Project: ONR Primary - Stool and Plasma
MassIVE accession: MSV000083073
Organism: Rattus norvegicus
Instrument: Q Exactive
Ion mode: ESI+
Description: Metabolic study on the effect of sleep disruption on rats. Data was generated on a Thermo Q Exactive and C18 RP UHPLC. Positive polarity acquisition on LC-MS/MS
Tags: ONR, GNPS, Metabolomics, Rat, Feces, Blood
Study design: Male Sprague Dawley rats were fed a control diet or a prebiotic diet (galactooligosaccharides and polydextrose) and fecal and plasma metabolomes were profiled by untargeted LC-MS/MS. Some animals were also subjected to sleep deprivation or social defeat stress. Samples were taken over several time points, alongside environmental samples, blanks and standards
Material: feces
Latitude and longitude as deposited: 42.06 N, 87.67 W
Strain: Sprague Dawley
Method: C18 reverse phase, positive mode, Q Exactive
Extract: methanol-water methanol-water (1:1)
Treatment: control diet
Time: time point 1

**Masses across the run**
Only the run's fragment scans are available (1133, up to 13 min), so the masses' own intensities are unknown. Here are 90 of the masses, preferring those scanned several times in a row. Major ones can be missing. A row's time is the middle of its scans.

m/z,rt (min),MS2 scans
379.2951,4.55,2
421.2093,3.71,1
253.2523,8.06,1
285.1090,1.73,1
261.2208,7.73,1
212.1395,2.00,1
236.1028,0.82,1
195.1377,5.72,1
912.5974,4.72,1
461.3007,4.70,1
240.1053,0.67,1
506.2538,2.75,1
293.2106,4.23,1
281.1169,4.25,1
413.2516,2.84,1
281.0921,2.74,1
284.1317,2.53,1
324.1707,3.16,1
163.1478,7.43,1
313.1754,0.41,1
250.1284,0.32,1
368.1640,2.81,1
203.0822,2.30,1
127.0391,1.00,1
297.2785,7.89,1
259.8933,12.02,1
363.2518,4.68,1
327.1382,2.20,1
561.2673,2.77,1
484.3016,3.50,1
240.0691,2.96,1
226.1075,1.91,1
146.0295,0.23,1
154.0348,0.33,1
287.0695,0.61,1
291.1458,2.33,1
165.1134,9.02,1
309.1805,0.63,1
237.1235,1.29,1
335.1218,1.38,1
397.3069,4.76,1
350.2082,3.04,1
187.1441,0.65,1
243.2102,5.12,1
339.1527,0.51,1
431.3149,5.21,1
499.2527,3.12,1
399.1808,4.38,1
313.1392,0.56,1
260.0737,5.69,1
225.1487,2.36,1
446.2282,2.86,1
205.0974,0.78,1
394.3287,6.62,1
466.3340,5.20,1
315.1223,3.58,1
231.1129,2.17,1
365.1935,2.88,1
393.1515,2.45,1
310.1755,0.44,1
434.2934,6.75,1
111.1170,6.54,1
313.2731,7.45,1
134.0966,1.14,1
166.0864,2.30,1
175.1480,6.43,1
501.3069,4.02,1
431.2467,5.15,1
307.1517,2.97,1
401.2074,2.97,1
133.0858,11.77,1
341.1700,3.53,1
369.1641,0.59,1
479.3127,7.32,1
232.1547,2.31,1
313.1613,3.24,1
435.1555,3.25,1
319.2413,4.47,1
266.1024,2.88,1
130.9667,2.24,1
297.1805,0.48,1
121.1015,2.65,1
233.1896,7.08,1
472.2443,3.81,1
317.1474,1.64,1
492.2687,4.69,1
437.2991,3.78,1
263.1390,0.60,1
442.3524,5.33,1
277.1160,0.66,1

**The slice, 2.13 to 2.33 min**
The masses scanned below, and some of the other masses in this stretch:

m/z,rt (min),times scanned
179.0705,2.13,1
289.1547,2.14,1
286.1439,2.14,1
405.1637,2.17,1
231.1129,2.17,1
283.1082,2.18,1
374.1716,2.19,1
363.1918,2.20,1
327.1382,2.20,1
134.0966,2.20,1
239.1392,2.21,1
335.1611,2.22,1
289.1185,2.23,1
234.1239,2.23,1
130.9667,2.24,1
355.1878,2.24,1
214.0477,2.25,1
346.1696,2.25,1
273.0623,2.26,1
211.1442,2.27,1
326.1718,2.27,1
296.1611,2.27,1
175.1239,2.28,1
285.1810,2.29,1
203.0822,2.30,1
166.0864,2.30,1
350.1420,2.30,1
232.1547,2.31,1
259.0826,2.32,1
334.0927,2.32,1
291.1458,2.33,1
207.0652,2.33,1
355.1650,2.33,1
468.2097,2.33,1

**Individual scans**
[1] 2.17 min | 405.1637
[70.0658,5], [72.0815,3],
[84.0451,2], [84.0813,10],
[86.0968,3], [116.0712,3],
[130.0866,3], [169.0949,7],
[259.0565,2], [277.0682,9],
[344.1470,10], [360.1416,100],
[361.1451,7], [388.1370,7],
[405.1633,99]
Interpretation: Ranked ion formulas (unconfirmed): C24H25N2O2S+ 0.13. Small ions: 84.0813 C5H10N+, 70.0658 C4H8N+.

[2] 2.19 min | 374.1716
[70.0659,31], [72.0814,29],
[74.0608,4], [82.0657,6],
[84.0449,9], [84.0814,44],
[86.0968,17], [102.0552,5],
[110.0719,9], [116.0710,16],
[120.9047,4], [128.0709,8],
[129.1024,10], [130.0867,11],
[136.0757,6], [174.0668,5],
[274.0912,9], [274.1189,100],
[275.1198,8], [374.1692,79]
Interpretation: Small ions: 136.0757 C8H10NO+, 130.0867 C6H12NO2+, 129.1024 C6H13N2O+, 128.0709 C6H10NO2+, 116.0710 C5H10NO2+, 102.0552 C4H8NO2+, 86.0968 C5H12N+, 84.0814 C5H10N+, 84.0449 C4H6NO+, 82.0657 C5H8N+, 72.0814 C4H10N+. Possible markers: 86.0968 (leucine or isoleucine immonium), 84.0814 (lysine or pipecolate immonium).

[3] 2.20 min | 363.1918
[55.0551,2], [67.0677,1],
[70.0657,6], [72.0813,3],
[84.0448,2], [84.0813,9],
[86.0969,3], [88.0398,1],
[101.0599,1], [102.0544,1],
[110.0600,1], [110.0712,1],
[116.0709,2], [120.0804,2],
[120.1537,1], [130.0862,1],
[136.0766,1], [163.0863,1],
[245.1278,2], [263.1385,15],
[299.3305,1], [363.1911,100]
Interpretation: Ranked ion formulas (unconfirmed): C19H27N2O5+ 0.10. Small ions: 130.0862 C6H12NO2+, 120.0804 C8H10N+, 116.0709 C5H10NO2+, 110.0712 C5H8N3+, 110.0600 C6H8NO+, 101.0599 C5H9O2+, 88.0398 C3H6NO2+, 86.0969 C5H12N+, 84.0813 C5H10N+, 84.0448 C4H6NO+, 72.0813 C4H10N+, 70.0657 C4H8N+. Possible markers: 86.0969 (leucine or isoleucine immonium), 84.0813 (lysine or pipecolate immonium), 70.0657 (proline immonium).

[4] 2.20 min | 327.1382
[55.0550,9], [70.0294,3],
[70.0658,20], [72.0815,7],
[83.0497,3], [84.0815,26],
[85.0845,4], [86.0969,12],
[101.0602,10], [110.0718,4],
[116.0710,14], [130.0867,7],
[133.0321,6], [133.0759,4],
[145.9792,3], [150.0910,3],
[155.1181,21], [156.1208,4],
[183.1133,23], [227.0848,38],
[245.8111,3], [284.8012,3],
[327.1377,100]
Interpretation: Small ions: 155.1181 C8H15N2O+, 133.0759 C8H9N2+, 130.0867 C6H12NO2+, 116.0710 C5H10NO2+, 110.0718 C5H8N3+, 101.0602 C5H9O2+, 86.0969 C5H12N+, 84.0815 C5H10N+, 83.0497 C5H7O+, 70.0658 C4H8N+, 70.0294 C3H4NO+. Possible markers: 86.0969 (leucine or isoleucine immonium), 84.0815 (lysine or pipecolate immonium), 70.0658 (proline immonium).

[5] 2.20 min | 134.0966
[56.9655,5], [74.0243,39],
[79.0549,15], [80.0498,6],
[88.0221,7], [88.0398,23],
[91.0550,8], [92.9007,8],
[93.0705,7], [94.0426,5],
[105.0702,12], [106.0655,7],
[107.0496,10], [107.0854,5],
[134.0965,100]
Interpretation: Tentative composition C9H12N+. The call may need more than this one scan.

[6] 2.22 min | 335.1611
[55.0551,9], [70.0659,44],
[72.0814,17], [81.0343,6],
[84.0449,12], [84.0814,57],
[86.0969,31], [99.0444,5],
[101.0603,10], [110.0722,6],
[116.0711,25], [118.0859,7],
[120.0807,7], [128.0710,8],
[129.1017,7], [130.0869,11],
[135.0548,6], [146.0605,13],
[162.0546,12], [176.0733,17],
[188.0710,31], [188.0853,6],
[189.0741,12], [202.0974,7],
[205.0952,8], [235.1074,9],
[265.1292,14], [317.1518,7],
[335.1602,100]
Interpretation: Tentative composition C17H23N2O5+. (p = 0.80).
Fragment ions: 335.1602 C17H23N2O5+ (precursor); 235.1074 C12H15N2O3+; 188.0710 C11H10NO2+; 162.0546 C9H8NO2+; 146.0605 C9H8NO+; 135.0548 C7H7N2O+; 130.0869 C6H12NO2+; 129.1017 C6H13N2O+; 128.0710 C6H10NO2+; 120.0807 C8H10N+; 118.0859 C5H12NO2+; 116.0711 C5H10NO2+; 101.0603 C5H9O2+; 99.0444 C5H7O2+; 86.0969 C5H12N+; 84.0814 C5H10N+; 84.0449 C4H6NO+; 81.0343 C5H5O+; 72.0814 C4H10N+; 70.0659 C4H8N+; 55.0551 C4H7+

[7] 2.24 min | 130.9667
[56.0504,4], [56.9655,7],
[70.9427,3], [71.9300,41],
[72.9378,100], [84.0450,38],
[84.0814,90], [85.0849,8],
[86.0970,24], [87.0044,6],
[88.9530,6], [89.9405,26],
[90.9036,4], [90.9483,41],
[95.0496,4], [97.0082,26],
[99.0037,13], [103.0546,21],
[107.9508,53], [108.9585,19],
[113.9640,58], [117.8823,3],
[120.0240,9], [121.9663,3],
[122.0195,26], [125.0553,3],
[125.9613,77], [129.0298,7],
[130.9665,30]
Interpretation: Reads as inorganic or metal-containing ion. (p = 0.80)

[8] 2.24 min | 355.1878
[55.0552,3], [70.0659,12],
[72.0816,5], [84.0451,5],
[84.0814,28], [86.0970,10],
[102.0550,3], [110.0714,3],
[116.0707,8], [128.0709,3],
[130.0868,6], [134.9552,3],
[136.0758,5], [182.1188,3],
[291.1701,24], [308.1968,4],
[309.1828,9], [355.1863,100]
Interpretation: Precursor loses CH2O2 to 309.1828. Small ions: 136.0758 C8H10NO+, 130.0868 C6H12NO2+, 128.0709 C6H10NO2+, 116.0707 C5H10NO2+, 110.0714 C5H8N3+, 102.0550 C4H8NO2+, 86.0970 C5H12N+, 84.0814 C5H10N+, 84.0451 C4H6NO+. Possible markers: 136.0758 (tyrosine immonium), 86.0970 (leucine or isoleucine immonium), 84.0814 (lysine or pipecolate immonium).

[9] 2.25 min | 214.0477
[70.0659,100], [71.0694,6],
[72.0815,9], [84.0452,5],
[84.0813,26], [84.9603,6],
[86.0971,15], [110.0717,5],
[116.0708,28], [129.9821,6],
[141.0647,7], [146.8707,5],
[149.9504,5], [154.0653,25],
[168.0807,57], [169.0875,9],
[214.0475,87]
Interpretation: Precursor loses H3PO4 to 116.0708. Small ions: 116.0708 C5H10NO2+, 110.0717 C5H8N3+, 72.0815 C4H10N+.

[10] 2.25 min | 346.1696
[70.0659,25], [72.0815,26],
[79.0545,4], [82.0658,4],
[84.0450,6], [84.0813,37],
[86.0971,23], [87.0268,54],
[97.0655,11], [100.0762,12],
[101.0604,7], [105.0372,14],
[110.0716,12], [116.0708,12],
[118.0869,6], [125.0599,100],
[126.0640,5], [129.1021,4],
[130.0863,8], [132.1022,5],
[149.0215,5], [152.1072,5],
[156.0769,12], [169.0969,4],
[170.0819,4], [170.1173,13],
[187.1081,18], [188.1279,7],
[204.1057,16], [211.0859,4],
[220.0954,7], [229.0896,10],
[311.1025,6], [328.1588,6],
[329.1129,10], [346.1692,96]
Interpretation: Small ions: 152.1072 C9H14NO+, 132.1022 C6H14NO2+, 130.0863 C6H12NO2+, 125.0599 C7H9O2+, 118.0869 C5H12NO2+, 116.0708 C5H10NO2+, 110.0716 C5H8N3+, 101.0604 C5H9O2+, 100.0762 C5H10NO+, 97.0655 C6H9O+, 86.0971 C5H12N+, 84.0813 C5H10N+, 84.0450 C4H6NO+, 72.0815 C4H10N+. Possible markers: 86.0971 (leucine or isoleucine immonium), 84.0813 (lysine or pipecolate immonium).

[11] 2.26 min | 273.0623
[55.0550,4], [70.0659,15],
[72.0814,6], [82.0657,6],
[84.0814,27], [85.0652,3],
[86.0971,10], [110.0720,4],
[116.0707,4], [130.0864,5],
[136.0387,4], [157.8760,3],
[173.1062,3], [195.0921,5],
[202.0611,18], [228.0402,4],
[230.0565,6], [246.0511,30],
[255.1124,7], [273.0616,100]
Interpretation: Tentative composition C12H9N4O4+. A better scan would help confirm this.

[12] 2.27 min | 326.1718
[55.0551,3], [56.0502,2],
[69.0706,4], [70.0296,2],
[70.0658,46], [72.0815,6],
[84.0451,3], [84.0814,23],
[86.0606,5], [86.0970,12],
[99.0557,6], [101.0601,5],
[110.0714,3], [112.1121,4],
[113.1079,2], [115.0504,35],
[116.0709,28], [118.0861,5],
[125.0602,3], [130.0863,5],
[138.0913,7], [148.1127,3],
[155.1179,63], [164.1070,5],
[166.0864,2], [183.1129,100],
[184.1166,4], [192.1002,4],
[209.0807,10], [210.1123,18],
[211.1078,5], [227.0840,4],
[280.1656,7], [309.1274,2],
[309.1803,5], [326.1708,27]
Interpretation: Tentative composition C15H24N3O5+. A better scan would help confirm this. (p = 0.62).
Fragment ions: 326.1708 C15H24N3O5+ (precursor); 280.1656 C14H22N3O3+ loss of CH2O2; 211.1078 C10H15N2O3+; 210.1123 C11H16NO3+; 209.0807 C11H13O4+; 183.1129 C9H15N2O2+; 164.1070 C10H14NO+; 155.1179 C8H15N2O+; 138.0913 C8H12NO+; 130.0863 C6H12NO2+; 118.0861 C5H12NO2+; 116.0709 C5H10NO2+; 115.0504 C4H7N2O2+; 112.1121 C7H14N+; 101.0601 C5H9O2+; 99.0557 C4H7N2O+; 86.0970 C5H12N+; 86.0606 C4H8NO+; 84.0814 C5H10N+; 72.0815 C4H10N+; 70.0658 C4H8N+; 69.0706 C5H9+

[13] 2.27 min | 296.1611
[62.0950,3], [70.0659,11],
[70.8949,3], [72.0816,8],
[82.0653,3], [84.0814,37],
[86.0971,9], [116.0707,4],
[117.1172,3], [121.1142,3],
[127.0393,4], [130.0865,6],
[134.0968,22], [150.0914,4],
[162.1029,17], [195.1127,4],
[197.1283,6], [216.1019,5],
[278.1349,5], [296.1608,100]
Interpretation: Composition C14H22N3O4+; not identified further. (p = 0.93).
Fragment ions: 296.1608 C14H22N3O4+ (precursor); 216.1019 C13H14NO2+; 197.1283 C10H17N2O2+ loss of C4H5NO2; 195.1127 C10H15N2O2+; 162.1029 C9H12N3+; 150.0914 C9H12NO+; 134.0968 C9H12N+; 130.0865 C6H12NO2+; 127.0393 C6H7O3+; 116.0707 C5H10NO2+; 86.0971 C5H12N+; 84.0814 C5H10N+; 82.0653 C5H8N+; 72.0816 C4H10N+; 70.0659 C4H8N+
Candidates for C14H18N2O4 [M+NH4]+, with the chance of each: tyrosyl-proline, NC(Cc1ccc(O)cc1)C(=O)N1CCCC1C(=O)O: 15%; prolyltyrosine, O=C(O)C(Cc1ccc(O)cc1)NC(=O)C1CCCN1: 5%; something else: 80%

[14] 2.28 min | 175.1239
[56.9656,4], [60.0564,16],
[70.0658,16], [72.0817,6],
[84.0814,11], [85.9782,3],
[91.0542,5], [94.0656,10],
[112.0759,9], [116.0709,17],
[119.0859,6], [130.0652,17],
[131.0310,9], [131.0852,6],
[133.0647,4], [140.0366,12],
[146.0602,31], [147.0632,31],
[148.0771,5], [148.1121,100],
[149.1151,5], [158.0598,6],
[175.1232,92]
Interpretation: Ion C11H15N2+, likely [M+H]+ of C11H14N2; structure open. (p = 0.86).
Fragment ions: 175.1232 C11H15N2+ (precursor); 148.1121 C10H14N+ loss of HCN; 131.0852 C10H11+ loss of CH4N2; 130.0652 C9H8N+ loss of C2H7N; 119.0859 C9H11+ loss of C2H4N2; 94.0656 C6H8N+ loss of C5H7N; 91.0542 C7H7+ loss of C4H8N2; 84.0814 C5H10N+ loss of C6H5N; 72.0817 C4H10N+; 70.0658 C4H8N+

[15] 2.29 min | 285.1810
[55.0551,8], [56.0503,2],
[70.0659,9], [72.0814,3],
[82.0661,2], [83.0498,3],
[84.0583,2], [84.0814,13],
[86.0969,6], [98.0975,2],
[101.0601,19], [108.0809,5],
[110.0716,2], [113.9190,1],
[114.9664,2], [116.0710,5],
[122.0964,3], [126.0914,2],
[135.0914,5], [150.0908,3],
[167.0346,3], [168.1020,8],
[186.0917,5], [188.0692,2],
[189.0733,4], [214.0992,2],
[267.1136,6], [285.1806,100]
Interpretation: Small ions: 135.0914 C8H11N2+, 126.0914 C7H12NO+, 122.0964 C8H12N+, 116.0710 C5H10NO2+, 110.0716 C5H8N3+, 108.0809 C7H10N+, 101.0601 C5H9O2+, 86.0969 C5H12N+, 84.0814 C5H10N+, 83.0498 C5H7O+, 72.0814 C4H10N+. Possible markers: 86.0969 (leucine or isoleucine immonium), 84.0814 (lysine or pipecolate immonium).

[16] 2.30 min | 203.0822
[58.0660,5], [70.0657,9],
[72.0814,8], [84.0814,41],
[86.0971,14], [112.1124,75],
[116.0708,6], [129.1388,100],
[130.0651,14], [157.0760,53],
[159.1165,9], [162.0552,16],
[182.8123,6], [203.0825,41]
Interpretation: Tentative composition C11H11N2O2+. A better scan would help confirm this. Some main peaks are unassigned, so the spectrum may be mixed.

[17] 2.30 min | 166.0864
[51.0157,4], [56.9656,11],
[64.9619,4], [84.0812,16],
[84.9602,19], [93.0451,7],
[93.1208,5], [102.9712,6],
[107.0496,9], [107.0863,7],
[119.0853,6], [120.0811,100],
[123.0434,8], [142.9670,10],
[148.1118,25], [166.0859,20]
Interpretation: Ion C9H12NO2+, likely [M+H]+ of C9H11NO2; structure open. (p = 0.89).
Fragment ions: 166.0859 C9H12NO2+ (precursor); 123.0434 C7H7O2+ loss of C2H5N; 120.0811 C8H10N+ loss of CH2O2; 107.0863 C8H11+ loss of CHNO2; 107.0496 C7H7O+ loss of C2H5NO; 84.0812 C5H10N+ loss of C4H2O2
Candidates for C9H8O2 [M+NH4]+, with the chance of each: Cinnamic acid, O=C(O)C=Cc1ccccc1: 12%; something else: 88%

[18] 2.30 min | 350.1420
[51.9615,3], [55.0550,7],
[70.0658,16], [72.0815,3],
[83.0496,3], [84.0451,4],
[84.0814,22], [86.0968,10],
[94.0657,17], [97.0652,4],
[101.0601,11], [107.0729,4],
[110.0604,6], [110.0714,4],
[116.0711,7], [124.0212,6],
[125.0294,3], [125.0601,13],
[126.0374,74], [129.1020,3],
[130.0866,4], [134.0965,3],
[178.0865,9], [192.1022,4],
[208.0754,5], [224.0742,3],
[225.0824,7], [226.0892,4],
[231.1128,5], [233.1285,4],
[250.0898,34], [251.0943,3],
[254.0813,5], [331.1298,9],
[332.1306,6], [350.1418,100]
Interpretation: C18H24NO4S+ fits the precursor's mass; [M+H]+ of C18H23NO4S. Structure not assigned.
Fragment ions: 350.1418 C18H24NO4S+ (precursor); 254.0813 C15H12NO3+; 250.0898 C13H16NO2S+; 226.0892 C11H16NO2S+; 224.0742 C11H14NO2S+; 192.1022 C11H14NO2+; 178.0865 C10H12NO2+; 134.0965 C9H12N+; 130.0866 C6H12NO2+; 126.0374 C6H8NS+; 125.0601 C7H9O2+; 124.0212 C6H6NS+; 116.0711 C5H10NO2+; 110.0604 C6H8NO+; 101.0601 C5H9O2+; 97.0652 C6H9O+; 94.0657 C6H8N+; 86.0968 C5H12N+; 84.0814 C5H10N+; 84.0451 C4H6NO+; 72.0815 C4H10N+; 70.0658 C4H8N+; 55.0550 C4H7+

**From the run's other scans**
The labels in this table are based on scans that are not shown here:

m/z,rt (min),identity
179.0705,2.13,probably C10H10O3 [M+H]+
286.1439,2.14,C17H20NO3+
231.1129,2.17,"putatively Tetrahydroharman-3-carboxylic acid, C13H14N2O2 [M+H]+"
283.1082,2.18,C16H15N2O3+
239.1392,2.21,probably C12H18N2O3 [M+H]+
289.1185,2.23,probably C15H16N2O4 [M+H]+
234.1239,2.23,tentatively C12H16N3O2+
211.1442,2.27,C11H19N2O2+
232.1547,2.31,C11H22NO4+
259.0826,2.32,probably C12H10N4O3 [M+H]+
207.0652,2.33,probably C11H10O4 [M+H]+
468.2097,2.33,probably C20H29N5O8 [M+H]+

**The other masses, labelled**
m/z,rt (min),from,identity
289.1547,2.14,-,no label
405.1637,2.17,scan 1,no label
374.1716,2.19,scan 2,no label
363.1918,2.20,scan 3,no label
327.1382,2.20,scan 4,no label
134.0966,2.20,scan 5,tentatively C9H12N+
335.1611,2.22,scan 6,tentatively C17H23N2O5+
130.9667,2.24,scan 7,probably an inorganic or metal-containing ion
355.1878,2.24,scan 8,no label
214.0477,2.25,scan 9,no label
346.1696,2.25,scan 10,no label
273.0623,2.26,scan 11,tentatively C12H9N4O4+
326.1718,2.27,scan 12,tentatively C15H24N3O5+
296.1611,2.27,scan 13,C14H22N3O4+
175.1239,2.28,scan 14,probably C11H14N2 [M+H]+
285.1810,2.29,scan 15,no label
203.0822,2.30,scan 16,tentatively C11H11N2O2+ (the spectrum may be mixed)
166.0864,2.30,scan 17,probably C9H11NO2 [M+H]+
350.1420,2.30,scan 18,probably C18H23NO4S [M+H]+
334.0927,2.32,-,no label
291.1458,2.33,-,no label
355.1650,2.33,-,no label